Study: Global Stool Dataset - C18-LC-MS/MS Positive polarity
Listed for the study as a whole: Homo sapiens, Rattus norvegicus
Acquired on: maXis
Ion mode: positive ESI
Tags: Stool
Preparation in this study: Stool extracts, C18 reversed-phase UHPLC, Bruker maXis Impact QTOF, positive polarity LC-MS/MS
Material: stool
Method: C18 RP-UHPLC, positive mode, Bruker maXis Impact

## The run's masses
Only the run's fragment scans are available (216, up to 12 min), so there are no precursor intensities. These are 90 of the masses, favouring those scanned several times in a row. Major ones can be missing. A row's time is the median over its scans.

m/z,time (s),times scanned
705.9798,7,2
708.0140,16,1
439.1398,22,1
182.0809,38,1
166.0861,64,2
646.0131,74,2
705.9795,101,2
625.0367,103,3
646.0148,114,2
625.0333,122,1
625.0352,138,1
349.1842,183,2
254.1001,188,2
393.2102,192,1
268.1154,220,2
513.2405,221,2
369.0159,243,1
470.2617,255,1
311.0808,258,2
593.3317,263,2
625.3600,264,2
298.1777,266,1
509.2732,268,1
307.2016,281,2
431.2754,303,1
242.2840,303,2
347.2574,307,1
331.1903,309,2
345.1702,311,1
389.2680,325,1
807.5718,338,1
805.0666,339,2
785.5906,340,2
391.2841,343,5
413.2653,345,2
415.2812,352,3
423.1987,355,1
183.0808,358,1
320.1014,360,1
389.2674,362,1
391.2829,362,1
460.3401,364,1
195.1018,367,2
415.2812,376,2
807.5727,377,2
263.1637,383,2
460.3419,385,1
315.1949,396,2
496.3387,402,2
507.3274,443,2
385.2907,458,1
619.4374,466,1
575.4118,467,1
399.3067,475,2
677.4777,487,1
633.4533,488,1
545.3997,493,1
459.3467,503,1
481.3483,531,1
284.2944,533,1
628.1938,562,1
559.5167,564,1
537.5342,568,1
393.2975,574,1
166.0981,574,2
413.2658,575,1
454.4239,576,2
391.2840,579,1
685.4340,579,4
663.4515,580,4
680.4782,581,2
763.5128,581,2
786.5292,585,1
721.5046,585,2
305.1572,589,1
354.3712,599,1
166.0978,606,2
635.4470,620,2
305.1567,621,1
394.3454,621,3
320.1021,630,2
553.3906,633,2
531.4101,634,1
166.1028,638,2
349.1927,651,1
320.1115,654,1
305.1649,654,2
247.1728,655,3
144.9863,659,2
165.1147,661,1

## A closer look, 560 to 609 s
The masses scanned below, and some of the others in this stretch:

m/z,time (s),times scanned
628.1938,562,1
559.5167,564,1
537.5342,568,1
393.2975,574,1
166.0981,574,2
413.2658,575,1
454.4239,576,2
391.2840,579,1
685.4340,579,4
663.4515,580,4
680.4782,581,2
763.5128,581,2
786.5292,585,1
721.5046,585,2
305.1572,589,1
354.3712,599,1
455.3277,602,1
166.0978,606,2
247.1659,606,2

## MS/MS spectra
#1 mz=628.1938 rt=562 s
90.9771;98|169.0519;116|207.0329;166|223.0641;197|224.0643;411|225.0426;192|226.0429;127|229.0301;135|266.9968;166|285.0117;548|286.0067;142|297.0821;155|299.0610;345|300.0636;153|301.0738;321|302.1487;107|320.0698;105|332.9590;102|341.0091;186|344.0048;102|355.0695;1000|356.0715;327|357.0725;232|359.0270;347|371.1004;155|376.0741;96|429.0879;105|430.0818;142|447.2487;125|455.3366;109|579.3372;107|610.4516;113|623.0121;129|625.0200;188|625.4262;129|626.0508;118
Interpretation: Reads as siloxane background ion. A better scan would help confirm this.

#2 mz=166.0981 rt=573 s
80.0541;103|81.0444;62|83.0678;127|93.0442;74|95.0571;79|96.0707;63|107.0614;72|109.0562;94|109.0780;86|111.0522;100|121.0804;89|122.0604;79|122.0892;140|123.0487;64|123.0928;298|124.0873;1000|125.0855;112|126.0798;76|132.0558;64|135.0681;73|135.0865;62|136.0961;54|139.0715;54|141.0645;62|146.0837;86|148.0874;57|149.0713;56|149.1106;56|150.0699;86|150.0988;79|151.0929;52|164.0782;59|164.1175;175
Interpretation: Best ion formula, uncertain: C8H12N3O+. A better scan would help confirm this.

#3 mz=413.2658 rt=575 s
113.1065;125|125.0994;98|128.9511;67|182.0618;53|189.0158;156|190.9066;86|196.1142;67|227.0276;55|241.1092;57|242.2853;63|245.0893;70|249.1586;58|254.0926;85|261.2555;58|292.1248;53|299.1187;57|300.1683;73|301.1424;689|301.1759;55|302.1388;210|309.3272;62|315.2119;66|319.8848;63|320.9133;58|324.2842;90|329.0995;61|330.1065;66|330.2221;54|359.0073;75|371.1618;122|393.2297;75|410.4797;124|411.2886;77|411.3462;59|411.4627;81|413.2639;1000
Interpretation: Best ion formula, uncertain: C24H38NaO4+.

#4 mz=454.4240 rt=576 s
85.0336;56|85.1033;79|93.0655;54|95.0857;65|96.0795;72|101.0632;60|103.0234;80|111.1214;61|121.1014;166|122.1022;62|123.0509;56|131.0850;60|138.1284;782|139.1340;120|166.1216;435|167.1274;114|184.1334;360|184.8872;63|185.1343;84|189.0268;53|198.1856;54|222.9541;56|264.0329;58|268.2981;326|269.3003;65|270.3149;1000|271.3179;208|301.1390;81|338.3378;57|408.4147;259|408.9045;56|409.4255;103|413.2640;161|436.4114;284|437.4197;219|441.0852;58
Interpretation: [M+H]+ of C28H55NO3; a weak lead is 10-(octadecylamino)-10-oxodecanoic acid, CCCCCCCCCCCCCCCCCCNC(=O)CCCCCCCCC(=O)O or something close to it.
Peaks:
- 95.0857: C7H11+
- 96.0795: C6H10N+
- 121.1014: C9H13+
- 131.0850: C10H11+
- 138.1284: C9H16N+
- 166.1216: C10H16NO+
- 184.1334: C10H18NO2+
- 198.1856: C12H24NO+
- 268.2981: C18H38N+
- 270.3149: C18H40N+
- 436.4114: C28H54NO2+ (H2O lost)

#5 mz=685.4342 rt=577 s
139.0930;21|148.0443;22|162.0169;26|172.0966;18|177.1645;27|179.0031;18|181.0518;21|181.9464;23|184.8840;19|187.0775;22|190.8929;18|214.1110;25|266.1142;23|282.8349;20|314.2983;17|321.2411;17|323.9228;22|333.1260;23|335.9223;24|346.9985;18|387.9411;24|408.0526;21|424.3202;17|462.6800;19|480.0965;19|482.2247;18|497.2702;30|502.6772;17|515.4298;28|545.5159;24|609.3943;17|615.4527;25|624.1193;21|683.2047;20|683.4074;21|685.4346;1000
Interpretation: Best ion formula, uncertain: C42H63NaO4P+. This ion alone may not settle the call.

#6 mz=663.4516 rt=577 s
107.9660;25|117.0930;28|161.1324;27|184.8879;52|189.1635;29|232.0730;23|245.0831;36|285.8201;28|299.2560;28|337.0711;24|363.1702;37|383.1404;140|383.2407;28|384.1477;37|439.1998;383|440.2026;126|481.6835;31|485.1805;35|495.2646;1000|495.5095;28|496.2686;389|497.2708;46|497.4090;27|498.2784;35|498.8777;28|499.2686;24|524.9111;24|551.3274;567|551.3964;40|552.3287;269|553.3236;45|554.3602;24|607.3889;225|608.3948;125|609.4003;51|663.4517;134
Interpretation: Tentative: Tris(2,4-di-tert-butylphenyl)phosphate (C42H63O4P, [M+H]+), CC(C)(C)c1ccc(OP(=O)(Oc2ccc(C(C)(C)C)cc2C(C)(C)C)Oc2ccc(C(C)(C)C)cc2C(C)(C)C)c(C(C)(C)C)c1, or a close isomer.
Peaks:
- 383.1404: C22H24O4P+
- 439.1998: C26H32O4P+
- 495.2646: C30H40O4P+
- 551.3274: C34H48O4P+
- 607.3889: C38H56O4P+ (C4H8 lost)
- 663.4517: C42H64O4P+ (precursor)

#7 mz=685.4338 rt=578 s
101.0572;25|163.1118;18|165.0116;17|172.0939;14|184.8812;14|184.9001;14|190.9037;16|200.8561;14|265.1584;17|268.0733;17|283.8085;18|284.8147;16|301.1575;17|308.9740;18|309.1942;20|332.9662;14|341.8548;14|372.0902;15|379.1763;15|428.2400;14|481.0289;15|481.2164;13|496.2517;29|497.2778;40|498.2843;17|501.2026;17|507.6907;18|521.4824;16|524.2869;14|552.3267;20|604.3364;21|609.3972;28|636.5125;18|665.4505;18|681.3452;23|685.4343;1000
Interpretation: Comes out with scan 6, and the two masses fit one molecule, C42H63O4P, as [M+H]+ there and [M+Na]+ here. So this ion is probably C42H63NaO4P+.

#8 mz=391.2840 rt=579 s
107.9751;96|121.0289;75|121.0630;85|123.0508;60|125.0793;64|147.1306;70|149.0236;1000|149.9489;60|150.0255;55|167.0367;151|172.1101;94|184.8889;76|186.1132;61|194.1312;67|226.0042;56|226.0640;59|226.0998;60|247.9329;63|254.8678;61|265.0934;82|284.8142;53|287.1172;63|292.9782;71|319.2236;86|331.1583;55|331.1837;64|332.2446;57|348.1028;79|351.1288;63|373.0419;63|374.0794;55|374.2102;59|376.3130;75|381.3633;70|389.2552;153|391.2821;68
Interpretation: Likely formula C24H38O4 ([M+H]+, ion C24H39O4+).
Peaks:
- 121.0289: C7H5O2+
- 149.0236: C8H5O3+
- 319.2236: C20H31O3+ (C4H8O lost)
- 391.2821: C24H39O4+ (precursor)

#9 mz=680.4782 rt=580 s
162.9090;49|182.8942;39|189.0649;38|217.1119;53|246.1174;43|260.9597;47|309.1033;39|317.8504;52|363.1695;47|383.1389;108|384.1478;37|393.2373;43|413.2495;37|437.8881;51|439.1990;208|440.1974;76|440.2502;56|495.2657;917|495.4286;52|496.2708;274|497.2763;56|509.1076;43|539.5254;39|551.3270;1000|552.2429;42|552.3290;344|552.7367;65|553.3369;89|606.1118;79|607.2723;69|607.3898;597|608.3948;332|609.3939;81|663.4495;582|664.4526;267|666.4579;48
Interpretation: Appears at about the same time as scan 6, and together they fit one molecule, C42H63O4P, as [M+H]+ there and [M+NH4]+ here. So this ion is probably C42H67NO4P+.
Peaks:
- 363.1695: C20H28O4P+
- 383.1389: C22H24O4P+
- 439.1990: C26H32O4P+
- 440.1974: C25H31NO4P+
- 495.2657: C30H40O4P+
- 551.3270: C34H48O4P+
- 607.3898: C38H56O4P+ (C4H11N lost)
- 663.4495: C42H64O4P+ (NH3 lost)

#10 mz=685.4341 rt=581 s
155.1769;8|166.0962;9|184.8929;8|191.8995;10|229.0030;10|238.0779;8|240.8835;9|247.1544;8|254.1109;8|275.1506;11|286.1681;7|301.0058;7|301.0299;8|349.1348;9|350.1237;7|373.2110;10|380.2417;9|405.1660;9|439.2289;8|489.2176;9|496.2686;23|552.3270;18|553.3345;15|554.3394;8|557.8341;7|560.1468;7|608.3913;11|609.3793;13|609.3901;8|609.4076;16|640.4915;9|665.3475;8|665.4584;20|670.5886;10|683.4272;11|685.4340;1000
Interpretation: Appears at about the same time as scan 6, and the two masses fit one molecule, C42H63O4P, as [M+H]+ there and [M+Na]+ here. That would make the ion C42H63NaO4P+.

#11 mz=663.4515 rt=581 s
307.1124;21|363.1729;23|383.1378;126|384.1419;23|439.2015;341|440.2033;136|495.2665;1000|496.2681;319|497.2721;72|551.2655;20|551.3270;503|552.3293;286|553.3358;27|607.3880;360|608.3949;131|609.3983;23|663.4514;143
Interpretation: [M+H]+ of Tris(2,4-di-tert-butylphenyl)phosphate (C42H63O4P); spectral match. CC(C)(C)c1ccc(OP(=O)(Oc2ccc(C(C)(C)C)cc2C(C)(C)C)Oc2ccc(C(C)(C)C)cc2C(C)(C)C)c(C(C)(C)C)c1.
Peaks:
- 383.1378: C22H24O4P+
- 439.2015: C26H32O4P+
- 495.2665: C30H40O4P+
- 551.3270: C34H48O4P+
- 607.3880: C38H56O4P+ (C4H8 lost)
- 663.4514: C42H64O4P+ (precursor)

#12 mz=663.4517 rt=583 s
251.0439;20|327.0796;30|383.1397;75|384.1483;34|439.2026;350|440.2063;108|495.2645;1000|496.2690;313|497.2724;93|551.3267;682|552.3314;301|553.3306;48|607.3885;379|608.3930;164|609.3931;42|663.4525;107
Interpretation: [M+H]+ of Tris(2,4-di-tert-butylphenyl)phosphate (C42H63O4P); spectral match. CC(C)(C)c1ccc(OP(=O)(Oc2ccc(C(C)(C)C)cc2C(C)(C)C)Oc2ccc(C(C)(C)C)cc2C(C)(C)C)c(C(C)(C)C)c1.
Peaks:
- 383.1397: C22H24O4P+
- 439.2026: C26H32O4P+
- 495.2645: C30H40O4P+
- 551.3267: C34H48O4P+
- 607.3885: C38H56O4P+ (C4H8 lost)
- 663.4525: C42H64O4P+ (precursor)

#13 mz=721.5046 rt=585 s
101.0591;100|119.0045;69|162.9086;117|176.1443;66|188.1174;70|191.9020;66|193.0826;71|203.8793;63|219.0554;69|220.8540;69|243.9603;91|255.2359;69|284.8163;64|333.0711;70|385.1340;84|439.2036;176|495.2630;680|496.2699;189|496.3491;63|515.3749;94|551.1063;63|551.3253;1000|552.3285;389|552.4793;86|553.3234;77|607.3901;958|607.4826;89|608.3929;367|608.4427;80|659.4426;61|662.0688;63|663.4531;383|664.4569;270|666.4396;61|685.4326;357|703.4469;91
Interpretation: Best ion formula, uncertain: C44H70N2O4P+. This ion alone may not settle the call.
Peaks:
- 176.1443: C12H18N+
- 439.2036: C26H32O4P+
- 495.2630: C30H40O4P+
- 551.3253: C34H48O4P+
- 607.3901: C38H56O4P+
- 663.4531: C42H64O4P+ (C2H6N2 lost)

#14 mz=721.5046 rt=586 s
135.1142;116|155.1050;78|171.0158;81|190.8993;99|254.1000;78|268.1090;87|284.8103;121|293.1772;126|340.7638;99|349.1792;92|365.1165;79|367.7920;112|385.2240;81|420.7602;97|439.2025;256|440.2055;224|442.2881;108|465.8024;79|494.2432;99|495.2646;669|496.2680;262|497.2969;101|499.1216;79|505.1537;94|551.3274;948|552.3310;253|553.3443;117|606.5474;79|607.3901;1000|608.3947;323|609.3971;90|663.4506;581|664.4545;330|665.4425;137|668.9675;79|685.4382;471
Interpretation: Best ion formula, uncertain: C44H70N2O4P+. This ion alone may not settle the call.
Peaks:
- 268.1090: C13H19NO3P+
- 439.2025: C26H32O4P+
- 494.2432: C29H37NO4P+
- 495.2646: C30H40O4P+
- 551.3274: C34H48O4P+
- 553.3443: C34H50O4P+
- 607.3901: C38H56O4P+
- 663.4506: C42H64O4P+ (C2H6N2 lost)
- 665.4425: C40H62N2O4P+ (C4H8 lost)

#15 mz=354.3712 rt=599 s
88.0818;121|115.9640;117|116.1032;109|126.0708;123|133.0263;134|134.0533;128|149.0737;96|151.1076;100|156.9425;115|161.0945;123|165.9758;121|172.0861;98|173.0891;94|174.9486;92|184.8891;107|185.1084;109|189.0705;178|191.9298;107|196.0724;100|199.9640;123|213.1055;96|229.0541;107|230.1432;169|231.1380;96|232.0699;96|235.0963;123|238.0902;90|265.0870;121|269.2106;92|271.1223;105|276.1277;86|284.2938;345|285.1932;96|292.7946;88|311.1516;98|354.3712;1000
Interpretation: No confident formula. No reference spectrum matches.

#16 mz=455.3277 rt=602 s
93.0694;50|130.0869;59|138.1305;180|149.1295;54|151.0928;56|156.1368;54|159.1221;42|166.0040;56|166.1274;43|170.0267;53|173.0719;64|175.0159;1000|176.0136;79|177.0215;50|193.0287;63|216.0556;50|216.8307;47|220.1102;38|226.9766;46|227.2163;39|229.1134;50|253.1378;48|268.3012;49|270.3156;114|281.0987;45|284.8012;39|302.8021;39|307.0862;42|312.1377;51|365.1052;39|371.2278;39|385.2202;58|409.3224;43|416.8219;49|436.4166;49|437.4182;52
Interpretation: Best ion formula, uncertain: C26H48O4P+.
Structure candidates for C26H47O4P [M+H]+, most likely first:
- bis(8-methylnonyl) phenyl phosphate, CC(C)CCCCCCCOP(=O)(OCCCCCCCC(C)C)Oc1ccccc1 0.34
- not listed 0.66
Peaks:
- 93.0694: C7H9+

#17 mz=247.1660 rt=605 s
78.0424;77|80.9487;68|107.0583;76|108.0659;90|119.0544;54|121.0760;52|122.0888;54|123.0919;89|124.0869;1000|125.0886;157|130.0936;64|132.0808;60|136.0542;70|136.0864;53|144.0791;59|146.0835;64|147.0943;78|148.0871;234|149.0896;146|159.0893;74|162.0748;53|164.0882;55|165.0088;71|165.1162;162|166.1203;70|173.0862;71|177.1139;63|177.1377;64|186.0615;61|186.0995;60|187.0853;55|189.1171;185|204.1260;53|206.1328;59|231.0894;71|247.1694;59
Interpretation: Best ion formula, uncertain: C12H19N6+. A better scan would help confirm this.
Peaks:
- 121.0760: C7H9N2+
- 123.0919: C7H11N2+
- 124.0869: C6H10N3+
- 132.0808: C9H10N+
- 136.0864: C7H10N3+
- 148.0871: C8H10N3+ (C4H9N3 lost)

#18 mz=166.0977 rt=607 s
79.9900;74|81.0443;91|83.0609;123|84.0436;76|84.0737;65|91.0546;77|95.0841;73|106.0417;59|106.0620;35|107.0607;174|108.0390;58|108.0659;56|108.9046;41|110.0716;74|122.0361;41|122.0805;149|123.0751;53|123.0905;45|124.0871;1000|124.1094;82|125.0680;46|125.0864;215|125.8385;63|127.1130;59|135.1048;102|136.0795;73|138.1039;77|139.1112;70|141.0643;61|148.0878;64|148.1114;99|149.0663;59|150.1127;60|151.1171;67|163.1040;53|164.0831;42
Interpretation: Likely formula C8H11N3O ([M+H]+, ion C8H12N3O+).
Structure candidates for C8H11N3O [M+H]+, most likely first:
- CC(=O)Nc1nc(N)ccc1C (in silico) 0.06
- CC(=O)Nc1ccc(C)c(N)n1 (in silico) 0.06
- CC(=O)Nc1cc(C)cc(N)n1 (in silico) 0.03
- not listed 0.85
Peaks:
- 81.0443: C4H5N2+ (C4H7NO lost)
- 83.0609: C4H7N2+ (C4H5NO lost)
- 84.0436: C4H6NO+ (C4H6N2 lost)
- 91.0546: C7H7+ (CH5N3O lost)
- 95.0841: C7H11+ (CHN3O lost)
- 107.0607: C6H7N2+ (C2H5NO lost)
- 110.0716: C5H8N3+ (C3H4O lost)
- 123.0905: C7H11N2+ (HNCO lost)
- 124.0871: C6H10N3+ (C2H2O lost)
- 148.0878: C8H10N3+ (H2O lost)

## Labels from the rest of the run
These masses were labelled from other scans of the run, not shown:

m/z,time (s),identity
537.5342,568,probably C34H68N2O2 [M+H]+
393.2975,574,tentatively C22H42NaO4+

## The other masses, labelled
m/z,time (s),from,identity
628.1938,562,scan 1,probably a siloxane background ion
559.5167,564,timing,probably [M+Na]+ of the molecule that gives 537.5342 (C34H68N2O2)
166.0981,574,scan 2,tentatively C8H12N3O+
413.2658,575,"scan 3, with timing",probably [M+Na]+ of the molecule that gives 391.2840 (C24H38O4)
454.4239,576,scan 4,"tentatively 10-(octadecylamino)-10-oxodecanoic acid or an isomer, C28H55NO3 [M+H]+, usually a lab contaminant"
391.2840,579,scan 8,probably C24H38O4 [M+H]+
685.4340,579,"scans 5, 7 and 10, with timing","probably [M+Na]+ of the molecule that gives 663.4515 (putatively Tris(2,4-di-tert-butylphenyl)phosphate), usually a lab contaminant"
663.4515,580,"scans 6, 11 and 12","putatively Tris(2,4-di-tert-butylphenyl)phosphate, C42H63O4P [M+H]+, usually a lab contaminant"
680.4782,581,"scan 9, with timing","probably [M+NH4]+ of the molecule that gives 663.4515 (putatively Tris(2,4-di-tert-butylphenyl)phosphate), usually a lab contaminant"
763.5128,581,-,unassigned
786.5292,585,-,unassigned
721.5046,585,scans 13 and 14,tentatively C44H70N2O4P+
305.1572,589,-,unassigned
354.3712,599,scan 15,unassigned
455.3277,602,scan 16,tentatively C26H48O4P+
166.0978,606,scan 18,probably C8H11N3O [M+H]+
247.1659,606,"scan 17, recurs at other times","tentatively C12H19N6+ (perhaps background, or a peak's tail)"

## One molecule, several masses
- At 568 s, 2 masses probably come from one molecule, C34H68N2O2: 537.5342 [M+H]+ and 559.5167 [M+Na]+.
- At 579 s, 2 masses probably come from one molecule, C24H38O4: 391.2840 [M+H]+ and 413.2658 [M+Na]+.
- At 580 s, 3 masses probably come from one molecule, putatively Tris(2,4-di-tert-butylphenyl)phosphate (C42H63O4P), usually a lab contaminant: 663.4515 [M+H]+, 685.4340 [M+Na]+ and 680.4782 [M+NH4]+.